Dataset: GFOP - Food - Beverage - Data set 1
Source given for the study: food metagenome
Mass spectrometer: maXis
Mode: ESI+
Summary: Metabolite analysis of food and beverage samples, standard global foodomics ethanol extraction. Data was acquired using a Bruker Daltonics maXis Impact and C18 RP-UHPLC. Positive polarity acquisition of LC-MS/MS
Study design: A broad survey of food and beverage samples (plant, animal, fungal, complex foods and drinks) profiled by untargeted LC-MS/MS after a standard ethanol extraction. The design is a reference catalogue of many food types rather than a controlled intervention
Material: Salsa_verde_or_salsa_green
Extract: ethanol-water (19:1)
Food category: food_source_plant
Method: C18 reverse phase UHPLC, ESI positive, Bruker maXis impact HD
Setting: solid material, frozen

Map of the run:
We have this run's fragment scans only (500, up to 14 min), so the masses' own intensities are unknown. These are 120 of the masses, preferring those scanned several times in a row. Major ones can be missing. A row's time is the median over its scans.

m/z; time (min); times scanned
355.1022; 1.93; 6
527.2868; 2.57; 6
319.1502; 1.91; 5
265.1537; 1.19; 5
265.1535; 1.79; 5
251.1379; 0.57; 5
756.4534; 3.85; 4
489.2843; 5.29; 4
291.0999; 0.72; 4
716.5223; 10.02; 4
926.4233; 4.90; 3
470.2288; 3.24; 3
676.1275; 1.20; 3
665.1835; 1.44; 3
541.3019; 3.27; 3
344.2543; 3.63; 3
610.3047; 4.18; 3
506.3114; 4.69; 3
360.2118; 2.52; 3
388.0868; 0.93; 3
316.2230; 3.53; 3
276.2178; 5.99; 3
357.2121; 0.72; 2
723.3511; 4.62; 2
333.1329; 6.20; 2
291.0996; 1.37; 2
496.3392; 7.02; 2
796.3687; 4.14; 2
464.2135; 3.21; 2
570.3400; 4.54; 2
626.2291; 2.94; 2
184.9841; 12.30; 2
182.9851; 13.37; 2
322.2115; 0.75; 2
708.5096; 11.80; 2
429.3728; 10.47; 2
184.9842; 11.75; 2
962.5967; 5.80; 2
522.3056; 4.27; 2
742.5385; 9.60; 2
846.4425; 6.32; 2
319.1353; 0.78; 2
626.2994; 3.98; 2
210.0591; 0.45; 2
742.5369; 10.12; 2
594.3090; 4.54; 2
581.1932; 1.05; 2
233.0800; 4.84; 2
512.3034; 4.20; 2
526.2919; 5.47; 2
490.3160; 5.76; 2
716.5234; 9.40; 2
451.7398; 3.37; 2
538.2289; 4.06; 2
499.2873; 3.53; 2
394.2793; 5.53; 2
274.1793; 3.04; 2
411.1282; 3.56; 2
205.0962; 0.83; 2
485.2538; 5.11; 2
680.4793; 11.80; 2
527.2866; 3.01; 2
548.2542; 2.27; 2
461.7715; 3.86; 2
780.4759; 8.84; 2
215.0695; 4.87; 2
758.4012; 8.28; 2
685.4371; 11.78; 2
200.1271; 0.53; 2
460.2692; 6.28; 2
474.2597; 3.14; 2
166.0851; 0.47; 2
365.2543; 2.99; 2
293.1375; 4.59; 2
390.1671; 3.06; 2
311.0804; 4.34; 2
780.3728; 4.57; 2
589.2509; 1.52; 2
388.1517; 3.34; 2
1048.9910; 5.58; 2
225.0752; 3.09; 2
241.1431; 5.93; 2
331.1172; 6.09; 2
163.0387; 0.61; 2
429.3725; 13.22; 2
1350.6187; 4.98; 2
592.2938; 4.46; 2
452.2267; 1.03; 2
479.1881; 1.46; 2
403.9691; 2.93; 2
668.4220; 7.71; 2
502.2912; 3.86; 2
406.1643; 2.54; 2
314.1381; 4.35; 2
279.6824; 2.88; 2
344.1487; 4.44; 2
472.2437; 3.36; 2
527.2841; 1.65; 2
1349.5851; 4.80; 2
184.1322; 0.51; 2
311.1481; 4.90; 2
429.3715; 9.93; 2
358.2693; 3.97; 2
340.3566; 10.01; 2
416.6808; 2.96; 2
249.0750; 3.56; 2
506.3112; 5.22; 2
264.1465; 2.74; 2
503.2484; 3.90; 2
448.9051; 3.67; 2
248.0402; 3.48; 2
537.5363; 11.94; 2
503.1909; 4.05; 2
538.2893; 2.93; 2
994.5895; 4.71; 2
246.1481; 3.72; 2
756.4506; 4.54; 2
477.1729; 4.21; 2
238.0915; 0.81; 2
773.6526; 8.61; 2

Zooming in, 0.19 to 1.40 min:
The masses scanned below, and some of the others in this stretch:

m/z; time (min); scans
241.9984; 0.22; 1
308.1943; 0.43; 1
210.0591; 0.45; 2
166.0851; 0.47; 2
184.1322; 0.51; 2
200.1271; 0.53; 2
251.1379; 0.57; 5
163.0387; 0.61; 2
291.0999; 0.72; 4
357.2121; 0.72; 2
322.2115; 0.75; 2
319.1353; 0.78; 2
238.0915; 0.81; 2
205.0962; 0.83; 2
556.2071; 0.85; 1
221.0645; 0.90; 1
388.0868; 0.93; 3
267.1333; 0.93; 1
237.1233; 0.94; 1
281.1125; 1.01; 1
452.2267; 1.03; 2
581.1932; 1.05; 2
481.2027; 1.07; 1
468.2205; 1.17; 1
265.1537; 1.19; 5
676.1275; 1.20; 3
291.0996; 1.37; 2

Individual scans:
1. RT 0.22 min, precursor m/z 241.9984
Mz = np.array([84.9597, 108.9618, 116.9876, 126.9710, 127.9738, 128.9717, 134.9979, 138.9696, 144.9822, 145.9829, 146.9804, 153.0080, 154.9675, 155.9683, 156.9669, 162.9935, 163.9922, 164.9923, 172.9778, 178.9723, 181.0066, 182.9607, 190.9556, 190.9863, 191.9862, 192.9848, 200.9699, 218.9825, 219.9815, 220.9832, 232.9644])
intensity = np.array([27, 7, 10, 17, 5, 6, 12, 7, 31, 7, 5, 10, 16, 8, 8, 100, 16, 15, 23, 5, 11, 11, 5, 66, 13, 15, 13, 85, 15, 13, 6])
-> Likely inorganic or metal-containing ion. (p = 0.80)

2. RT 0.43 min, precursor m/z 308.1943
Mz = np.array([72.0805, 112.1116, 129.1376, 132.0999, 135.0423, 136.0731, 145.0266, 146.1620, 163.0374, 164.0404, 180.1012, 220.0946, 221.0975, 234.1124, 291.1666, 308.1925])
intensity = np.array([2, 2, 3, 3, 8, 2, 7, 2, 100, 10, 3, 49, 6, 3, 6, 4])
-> Likely formula C16H25N3O3 ([M+H]+, ion C16H26N3O3+). (p = 0.99).
Possible structures for C16H25N3O3 [M+H]+ (probability):
- N-caffeoylspermidine, NCCCCNCCCNC(=O)C=Cc1ccc(O)c(O)c1 (33%)
- NCCCNCCCCNC(=O)C=Cc1ccc(O)c(O)c1 (in silico) (14%)
- none of these (53%)
Fragment ions:
- m/z 308.1925 C16H26N3O3+ (precursor)
- m/z 220.0946 C12H14NO3+ (C4H12N2 lost)
- m/z 163.0374 C9H7O3+ (C7H19N3 lost)

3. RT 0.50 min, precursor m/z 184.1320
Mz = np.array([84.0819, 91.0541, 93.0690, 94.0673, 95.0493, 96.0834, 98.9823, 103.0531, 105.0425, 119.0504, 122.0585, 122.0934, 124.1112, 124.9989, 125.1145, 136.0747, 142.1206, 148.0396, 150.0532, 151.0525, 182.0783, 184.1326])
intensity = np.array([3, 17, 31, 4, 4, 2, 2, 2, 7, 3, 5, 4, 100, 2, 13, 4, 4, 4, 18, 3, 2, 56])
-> Likely formula C10H17NO2 ([M+H]+, ion C10H18NO2+). (p = 0.96).
Possible structures for C10H17NO2 [M+H]+ (probability):
- O-acetyltropine, CC(=O)OC1CC2CCC(C1)N2C (19%)
- [(1R,5R)-8-methyl-8-azabicyclo[3.2.1]octan-1-yl] acetate, CC(=O)OC12CCCC(CC1)N2C (12%)
- (2-methyl-2-azabicyclo[3.2.1]octan-4-yl) acetate, CC(=O)OC1CN(C)C2CCC1C2 (3%)
- none of these (66%)
Fragment ions:
- m/z 184.1326 C10H18NO2+ (precursor)
- m/z 124.1112 C8H14N+ (C2H4O2 lost)
- m/z 122.0585 C7H8NO+
- m/z 93.0690 C7H9+ (C3H9NO2 lost)
- m/z 91.0541 C7H7+

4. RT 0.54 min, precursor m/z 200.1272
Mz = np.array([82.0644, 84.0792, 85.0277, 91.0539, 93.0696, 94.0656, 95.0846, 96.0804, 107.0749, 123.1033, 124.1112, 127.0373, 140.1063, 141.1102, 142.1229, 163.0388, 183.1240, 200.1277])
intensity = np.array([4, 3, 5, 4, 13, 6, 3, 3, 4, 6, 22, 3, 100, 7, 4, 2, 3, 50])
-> Likely formula C10H17NO3 ([M+H]+, ion C10H18NO3+). (p = 0.95).
Possible structures for C10H17NO3 [M+H]+ (probability):
- CC(=O)OC1CC2CCC(C1)[N+]2(C)[O-] (in silico) (12%)
- C=COC1CC2CC(O)CC1[N+]2(C)[O-] (in silico) (5%)
- none of these (83%)
Fragment ions:
- m/z 200.1277 C10H18NO3+ (precursor)
- m/z 140.1063 C8H14NO+ (C2H4O2 lost)
- m/z 124.1112 C8H14N+ (C2H4O3 lost)
- m/z 94.0656 C6H8N+ (C4H10O3 lost)
- m/z 93.0696 C7H9+ (C3H9NO3 lost)
- m/z 91.0539 C7H7+
- m/z 85.0277 C4H5O2+ (C6H13NO lost)

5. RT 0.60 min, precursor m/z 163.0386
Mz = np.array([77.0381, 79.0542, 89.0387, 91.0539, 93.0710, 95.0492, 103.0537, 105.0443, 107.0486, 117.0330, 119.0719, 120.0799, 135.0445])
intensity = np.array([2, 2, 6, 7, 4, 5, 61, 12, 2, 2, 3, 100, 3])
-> Low-mass fragments fit 105.0443 C6H5N2+, 103.0537 C8H7+, 91.0539 C7H7+, 89.0387 C7H5+. No confident formula. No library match.

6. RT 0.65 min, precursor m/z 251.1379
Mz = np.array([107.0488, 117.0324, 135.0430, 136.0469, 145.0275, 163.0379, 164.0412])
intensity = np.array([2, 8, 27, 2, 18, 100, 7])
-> Likely Caffeoyl putrescin, NCCCCNC(=O)C=Cc1ccc(O)c(O)c1 (C13H18N2O3, [M+H]+). (p = 0.88).
Possible structures for C13H18N2O3 [M+H]+ (probability):
- Caffeoyl putrescin, NCCCCNC(=O)C=Cc1ccc(O)c(O)c1 (88%)
- none of these (12%)
Fragment ions:
- m/z 163.0379 C9H7O3+ caffeoyl acylium
- m/z 135.0430 C8H7O2+ (*C=Cc1ccc(O)c(O)c1)
- m/z 117.0324 C8H5O+ (C5H14N2O2 lost)

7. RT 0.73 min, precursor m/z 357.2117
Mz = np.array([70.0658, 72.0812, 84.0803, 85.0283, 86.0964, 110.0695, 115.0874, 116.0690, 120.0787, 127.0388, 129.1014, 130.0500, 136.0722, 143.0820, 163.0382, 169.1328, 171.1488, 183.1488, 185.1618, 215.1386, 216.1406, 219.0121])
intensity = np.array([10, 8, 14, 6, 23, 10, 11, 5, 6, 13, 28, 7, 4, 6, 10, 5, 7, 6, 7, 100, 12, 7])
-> Tentatively CC(N)C(=O)NC(C)C(=O)N1CCCC1C(=O)NC(C(=O)O)C(C)C or a related isomer (C16H28N4O5, [M+H]+). (p = 0.63).
Fragment ions:
- m/z 215.1386 C10H19N2O3+ (C6H10N2O2 lost)
- m/z 183.1488 C10H19N2O+ (C6H10N2O4 lost)
- m/z 171.1488 C9H19N2O+ (C7H10N2O4 lost)
- m/z 169.1328 C9H17N2O+ (C7H12N2O4 lost)
- m/z 163.0382 C9H7O3+
- m/z 130.0500 C5H8NO3+
- m/z 129.1014 C6H13N2O+
- m/z 127.0388 C6H7O3+
- m/z 86.0964 C5H12N+
- m/z 85.0283 C4H5O2+
- m/z 84.0803 C5H10N+
- m/z 72.0812 C4H10N+
- m/z 70.0658 C4H8N+

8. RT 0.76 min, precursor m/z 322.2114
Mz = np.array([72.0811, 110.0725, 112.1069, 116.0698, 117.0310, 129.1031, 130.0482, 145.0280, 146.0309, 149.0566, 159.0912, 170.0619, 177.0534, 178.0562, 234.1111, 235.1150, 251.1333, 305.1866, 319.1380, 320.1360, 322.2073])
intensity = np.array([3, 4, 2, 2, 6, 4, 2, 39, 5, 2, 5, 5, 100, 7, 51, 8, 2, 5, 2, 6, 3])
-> Likely formula C17H27N3O3 ([M+H]+, ion C17H28N3O3+). (p = 0.96).
Possible structures for C17H27N3O3 [M+H]+ (probability):
- COc1cc(C=CC(=O)NCCCNCCCCN)ccc1O (in silico) (18%)
- COc1cc(C=CC(=O)NCCCCNCCCN)ccc1O (15%)
- none of these (67%)
Fragment ions:
- m/z 322.2073 C17H28N3O3+ (precursor)
- m/z 234.1111 C13H16NO3+ (C4H12N2 lost)
- m/z 177.0534 C10H9O3+ (C7H19N3 lost)
- m/z 159.0912 C10H11N2+ (C7H17NO3 lost)
- m/z 145.0280 C9H5O2+

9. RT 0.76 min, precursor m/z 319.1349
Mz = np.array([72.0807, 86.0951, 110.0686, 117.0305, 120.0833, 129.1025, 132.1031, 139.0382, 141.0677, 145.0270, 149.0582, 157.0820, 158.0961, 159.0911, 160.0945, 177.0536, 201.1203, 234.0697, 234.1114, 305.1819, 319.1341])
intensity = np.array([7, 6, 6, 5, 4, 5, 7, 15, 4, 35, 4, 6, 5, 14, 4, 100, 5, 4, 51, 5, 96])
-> Low-mass fragments fit 86.0951 C5H12N+, 72.0807 C4H10N+. No confident formula. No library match.

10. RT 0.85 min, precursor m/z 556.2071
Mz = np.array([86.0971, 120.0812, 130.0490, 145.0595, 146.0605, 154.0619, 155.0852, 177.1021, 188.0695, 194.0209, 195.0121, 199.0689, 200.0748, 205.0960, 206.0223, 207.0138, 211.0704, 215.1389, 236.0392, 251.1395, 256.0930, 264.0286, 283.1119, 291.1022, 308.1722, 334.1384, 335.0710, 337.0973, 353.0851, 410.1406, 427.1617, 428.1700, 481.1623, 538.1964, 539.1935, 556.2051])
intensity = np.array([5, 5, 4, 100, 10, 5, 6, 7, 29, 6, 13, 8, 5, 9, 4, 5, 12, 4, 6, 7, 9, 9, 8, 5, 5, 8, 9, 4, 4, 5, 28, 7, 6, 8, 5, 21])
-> Neutral losses: C5H7NO3 to 427.1617. Low-mass fragments fit 155.0852 C12H11+, 145.0595 C5H9N2O3+. No confident formula. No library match.

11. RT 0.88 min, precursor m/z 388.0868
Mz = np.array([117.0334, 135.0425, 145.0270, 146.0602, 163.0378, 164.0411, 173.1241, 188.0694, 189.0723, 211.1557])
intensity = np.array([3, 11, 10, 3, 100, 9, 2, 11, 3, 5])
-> Likely formula C15H17NO11 ([M+H]+, ion C15H18NO11+). (p = 0.72).
Possible structures (probability):
- O=C(C=Cc1ccc(O)c(O)c1)OC(C(=O)O)C(O)C(O)C(O)C(=O)NO as [M+H]+ (in silico) (7%)
- 2-O-Caffeoylhydroxycitric acid, O=C(O)CC(O)(C(=O)O)C(OC(=O)C=Cc1ccc(O)c(O)c1)C(=O)O as [M+NH4]+ (5%)
- none of these (88%)
Fragment ions:
- m/z 188.0694 C11H10NO2+
- m/z 163.0378 C9H7O3+
- m/z 145.0270 C9H5O2+
- m/z 135.0425 C8H7O2+

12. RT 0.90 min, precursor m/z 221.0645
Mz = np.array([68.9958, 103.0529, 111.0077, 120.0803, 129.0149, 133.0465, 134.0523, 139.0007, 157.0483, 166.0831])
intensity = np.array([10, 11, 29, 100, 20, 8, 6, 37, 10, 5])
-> No confident formula. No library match.

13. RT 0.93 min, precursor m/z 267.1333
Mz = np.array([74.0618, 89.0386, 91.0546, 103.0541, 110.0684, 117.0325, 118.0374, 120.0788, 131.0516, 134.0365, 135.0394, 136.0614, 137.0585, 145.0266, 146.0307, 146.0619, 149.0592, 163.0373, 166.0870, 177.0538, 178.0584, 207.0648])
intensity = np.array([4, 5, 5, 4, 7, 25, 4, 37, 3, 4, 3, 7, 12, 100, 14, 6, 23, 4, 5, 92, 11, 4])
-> Likely formula C13H18N2O4 ([M+H]+, ion C13H19N2O4+). (p = 0.74).
Fragment ions:
- m/z 207.0648 C11H11O4+ (C2H8N2 lost)
- m/z 177.0538 C10H9O3+ (C3H10N2O lost)
- m/z 149.0592 C9H9O2+ (C4H10N2O2 lost)
- m/z 145.0266 C9H5O2+
- m/z 137.0585 C8H9O2+ (C5H10N2O2 lost)
- m/z 117.0325 C8H5O+ (C5H14N2O3 lost)
- m/z 91.0546 C7H7+ (C6H12N2O4 lost)
- m/z 89.0386 C7H5+ (C6H14N2O4 lost)

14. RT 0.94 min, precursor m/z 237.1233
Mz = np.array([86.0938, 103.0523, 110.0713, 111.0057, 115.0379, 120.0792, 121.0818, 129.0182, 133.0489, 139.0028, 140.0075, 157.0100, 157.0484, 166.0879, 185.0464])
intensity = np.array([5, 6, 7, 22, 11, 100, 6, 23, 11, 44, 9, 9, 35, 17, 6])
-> Likely formula C12H16N2O3 ([M+H]+, ion C12H17N2O3+). Some main peaks are unassigned, so the spectrum may be mixed.

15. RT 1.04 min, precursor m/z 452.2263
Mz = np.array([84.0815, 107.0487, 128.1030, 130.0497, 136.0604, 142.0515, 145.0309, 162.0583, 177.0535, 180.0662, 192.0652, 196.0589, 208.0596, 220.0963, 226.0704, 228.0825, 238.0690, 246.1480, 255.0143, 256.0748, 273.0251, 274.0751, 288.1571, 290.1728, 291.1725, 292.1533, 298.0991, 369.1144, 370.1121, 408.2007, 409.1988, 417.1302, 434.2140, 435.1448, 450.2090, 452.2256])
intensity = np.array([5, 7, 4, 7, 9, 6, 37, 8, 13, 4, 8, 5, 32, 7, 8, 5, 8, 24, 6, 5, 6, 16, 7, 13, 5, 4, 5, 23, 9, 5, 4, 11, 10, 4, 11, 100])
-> Ion formula probably C23H34NO8+. This scan alone may not settle the call. (p = 0.75).
Fragment ions:
- m/z 452.2256 C23H34NO8+ (precursor)
- m/z 434.2140 C23H32NO7+ (H2O lost)
- m/z 408.2007 C21H30NO7+ (C2H4O lost)
- m/z 292.1533 C16H22NO4+ (C7H12O4 lost)
- m/z 291.1725 C21H23O+
- m/z 290.1728 C17H24NO3+ (C6H10O5 lost)
- m/z 288.1571 C17H22NO3+ (C6H12O5 lost)
- m/z 246.1480 C15H20NO2+
- m/z 238.0690 C11H12NO5+
- m/z 226.0704 C10H12NO5+
- m/z 220.0963 C12H14NO3+
- m/z 208.0596 C10H10NO4+
- m/z 196.0589 C9H10NO4+
- m/z 192.0652 C10H10NO3+
- m/z 177.0535 C10H9O3+
- m/z 136.0604 C4H10NO4+
- m/z 130.0497 C5H8NO3+
- m/z 107.0487 C7H7O+

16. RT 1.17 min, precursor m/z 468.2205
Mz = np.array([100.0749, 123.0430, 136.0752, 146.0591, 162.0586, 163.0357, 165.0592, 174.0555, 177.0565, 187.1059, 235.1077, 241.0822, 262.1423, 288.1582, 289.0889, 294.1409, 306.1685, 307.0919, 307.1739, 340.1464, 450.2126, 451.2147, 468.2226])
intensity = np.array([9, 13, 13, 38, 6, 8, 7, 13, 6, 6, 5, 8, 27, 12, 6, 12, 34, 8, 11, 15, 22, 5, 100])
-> Ion formula probably C23H34NO9+. This scan alone may not settle the call. (p = 0.73).
Fragment ions:
- m/z 468.2226 C23H34NO9+ (precursor)
- m/z 450.2126 C23H32NO8+ (H2O lost)
- m/z 306.1685 C17H24NO4+ (C6H10O5 lost)
- m/z 289.0889 C12H17O8+ (C11H17NO lost)
- m/z 288.1582 C17H22NO3+ (C6H12O6 lost)
- m/z 262.1423 C15H20NO3+
- m/z 177.0565 C13H7N+•
- m/z 146.0591 C9H8NO+
- m/z 136.0752 C8H10NO+
- m/z 123.0430 C7H7O2+
- m/z 100.0749 C5H10NO+

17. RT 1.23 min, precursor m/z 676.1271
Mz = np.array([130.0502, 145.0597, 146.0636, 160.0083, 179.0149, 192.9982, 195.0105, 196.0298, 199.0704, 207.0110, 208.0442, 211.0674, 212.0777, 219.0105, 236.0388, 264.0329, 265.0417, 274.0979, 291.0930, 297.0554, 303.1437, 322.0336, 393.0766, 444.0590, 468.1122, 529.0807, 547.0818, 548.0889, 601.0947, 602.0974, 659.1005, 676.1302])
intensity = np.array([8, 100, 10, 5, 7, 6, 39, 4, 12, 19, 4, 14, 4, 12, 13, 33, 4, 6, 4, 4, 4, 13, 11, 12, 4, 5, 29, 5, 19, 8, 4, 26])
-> Neutral losses: C2H5NO2 to 601.0947, C5H7NO3 to 547.0818. Low-mass fragments fit 145.0597 C5H9N2O3+, 130.0502 C5H8NO3+. Formula candidates: C25H30N3O17S+, score 0.31. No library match.

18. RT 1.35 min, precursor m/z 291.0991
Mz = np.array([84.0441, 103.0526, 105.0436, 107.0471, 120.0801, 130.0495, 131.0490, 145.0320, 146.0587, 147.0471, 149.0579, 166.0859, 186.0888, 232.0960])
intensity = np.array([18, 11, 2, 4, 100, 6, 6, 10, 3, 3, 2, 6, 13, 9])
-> Low-mass fragments fit 130.0495 C5H8NO3+, 120.0801 C8H10N+, 84.0441 C4H6NO+. Often a marker: 120.0801 (phenylalanine immonium), 84.0441 (glutamate or glutamine fragment); isomers are possible. No confident formula. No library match.

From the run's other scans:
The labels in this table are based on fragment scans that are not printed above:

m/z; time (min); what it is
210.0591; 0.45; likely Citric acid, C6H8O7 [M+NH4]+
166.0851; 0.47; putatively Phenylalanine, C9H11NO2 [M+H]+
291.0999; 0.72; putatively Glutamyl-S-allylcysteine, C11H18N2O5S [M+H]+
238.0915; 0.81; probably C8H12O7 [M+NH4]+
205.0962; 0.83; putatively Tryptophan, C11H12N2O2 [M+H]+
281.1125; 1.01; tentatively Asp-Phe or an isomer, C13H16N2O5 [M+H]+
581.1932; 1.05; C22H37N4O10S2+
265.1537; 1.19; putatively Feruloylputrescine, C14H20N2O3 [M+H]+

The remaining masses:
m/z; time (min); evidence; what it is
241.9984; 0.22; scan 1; probably an inorganic or metal-containing ion
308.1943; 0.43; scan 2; probably C16H25N3O3 [M+H]+
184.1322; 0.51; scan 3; probably C10H17NO2 [M+H]+
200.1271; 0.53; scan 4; probably C10H17NO3 [M+H]+
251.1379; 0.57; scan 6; likely Caffeoyl putrescin, C13H18N2O3 [M+H]+
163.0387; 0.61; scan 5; unknown
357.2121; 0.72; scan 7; tentatively CC(N)C(=O)NC(C)C(=O)N1CCCC1C(=O)NC(C(=O)O)C(C)C or an isomer, C16H28N4O5 [M+H]+
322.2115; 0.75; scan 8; probably C17H27N3O3 [M+H]+
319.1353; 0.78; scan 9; unknown
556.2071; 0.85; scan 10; unknown
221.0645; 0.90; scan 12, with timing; probably [M+H]+ of the molecule that gives 238.0915 (C8H12O7)
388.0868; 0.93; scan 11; probably C15H17NO11 [M+H]+
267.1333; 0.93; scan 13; probably C13H18N2O4 [M+H]+
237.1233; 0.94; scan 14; probably C12H16N2O3 [M+H]+ (the spectrum may be mixed)
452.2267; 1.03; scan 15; tentatively C23H34NO8+
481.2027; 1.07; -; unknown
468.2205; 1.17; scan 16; tentatively C23H34NO9+
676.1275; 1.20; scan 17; unknown
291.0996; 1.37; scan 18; unknown

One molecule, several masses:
- At 0.81 min, 2 masses probably come from one molecule, C8H12O7: 238.0915 [M+NH4]+ and 221.0645 [M+H]+.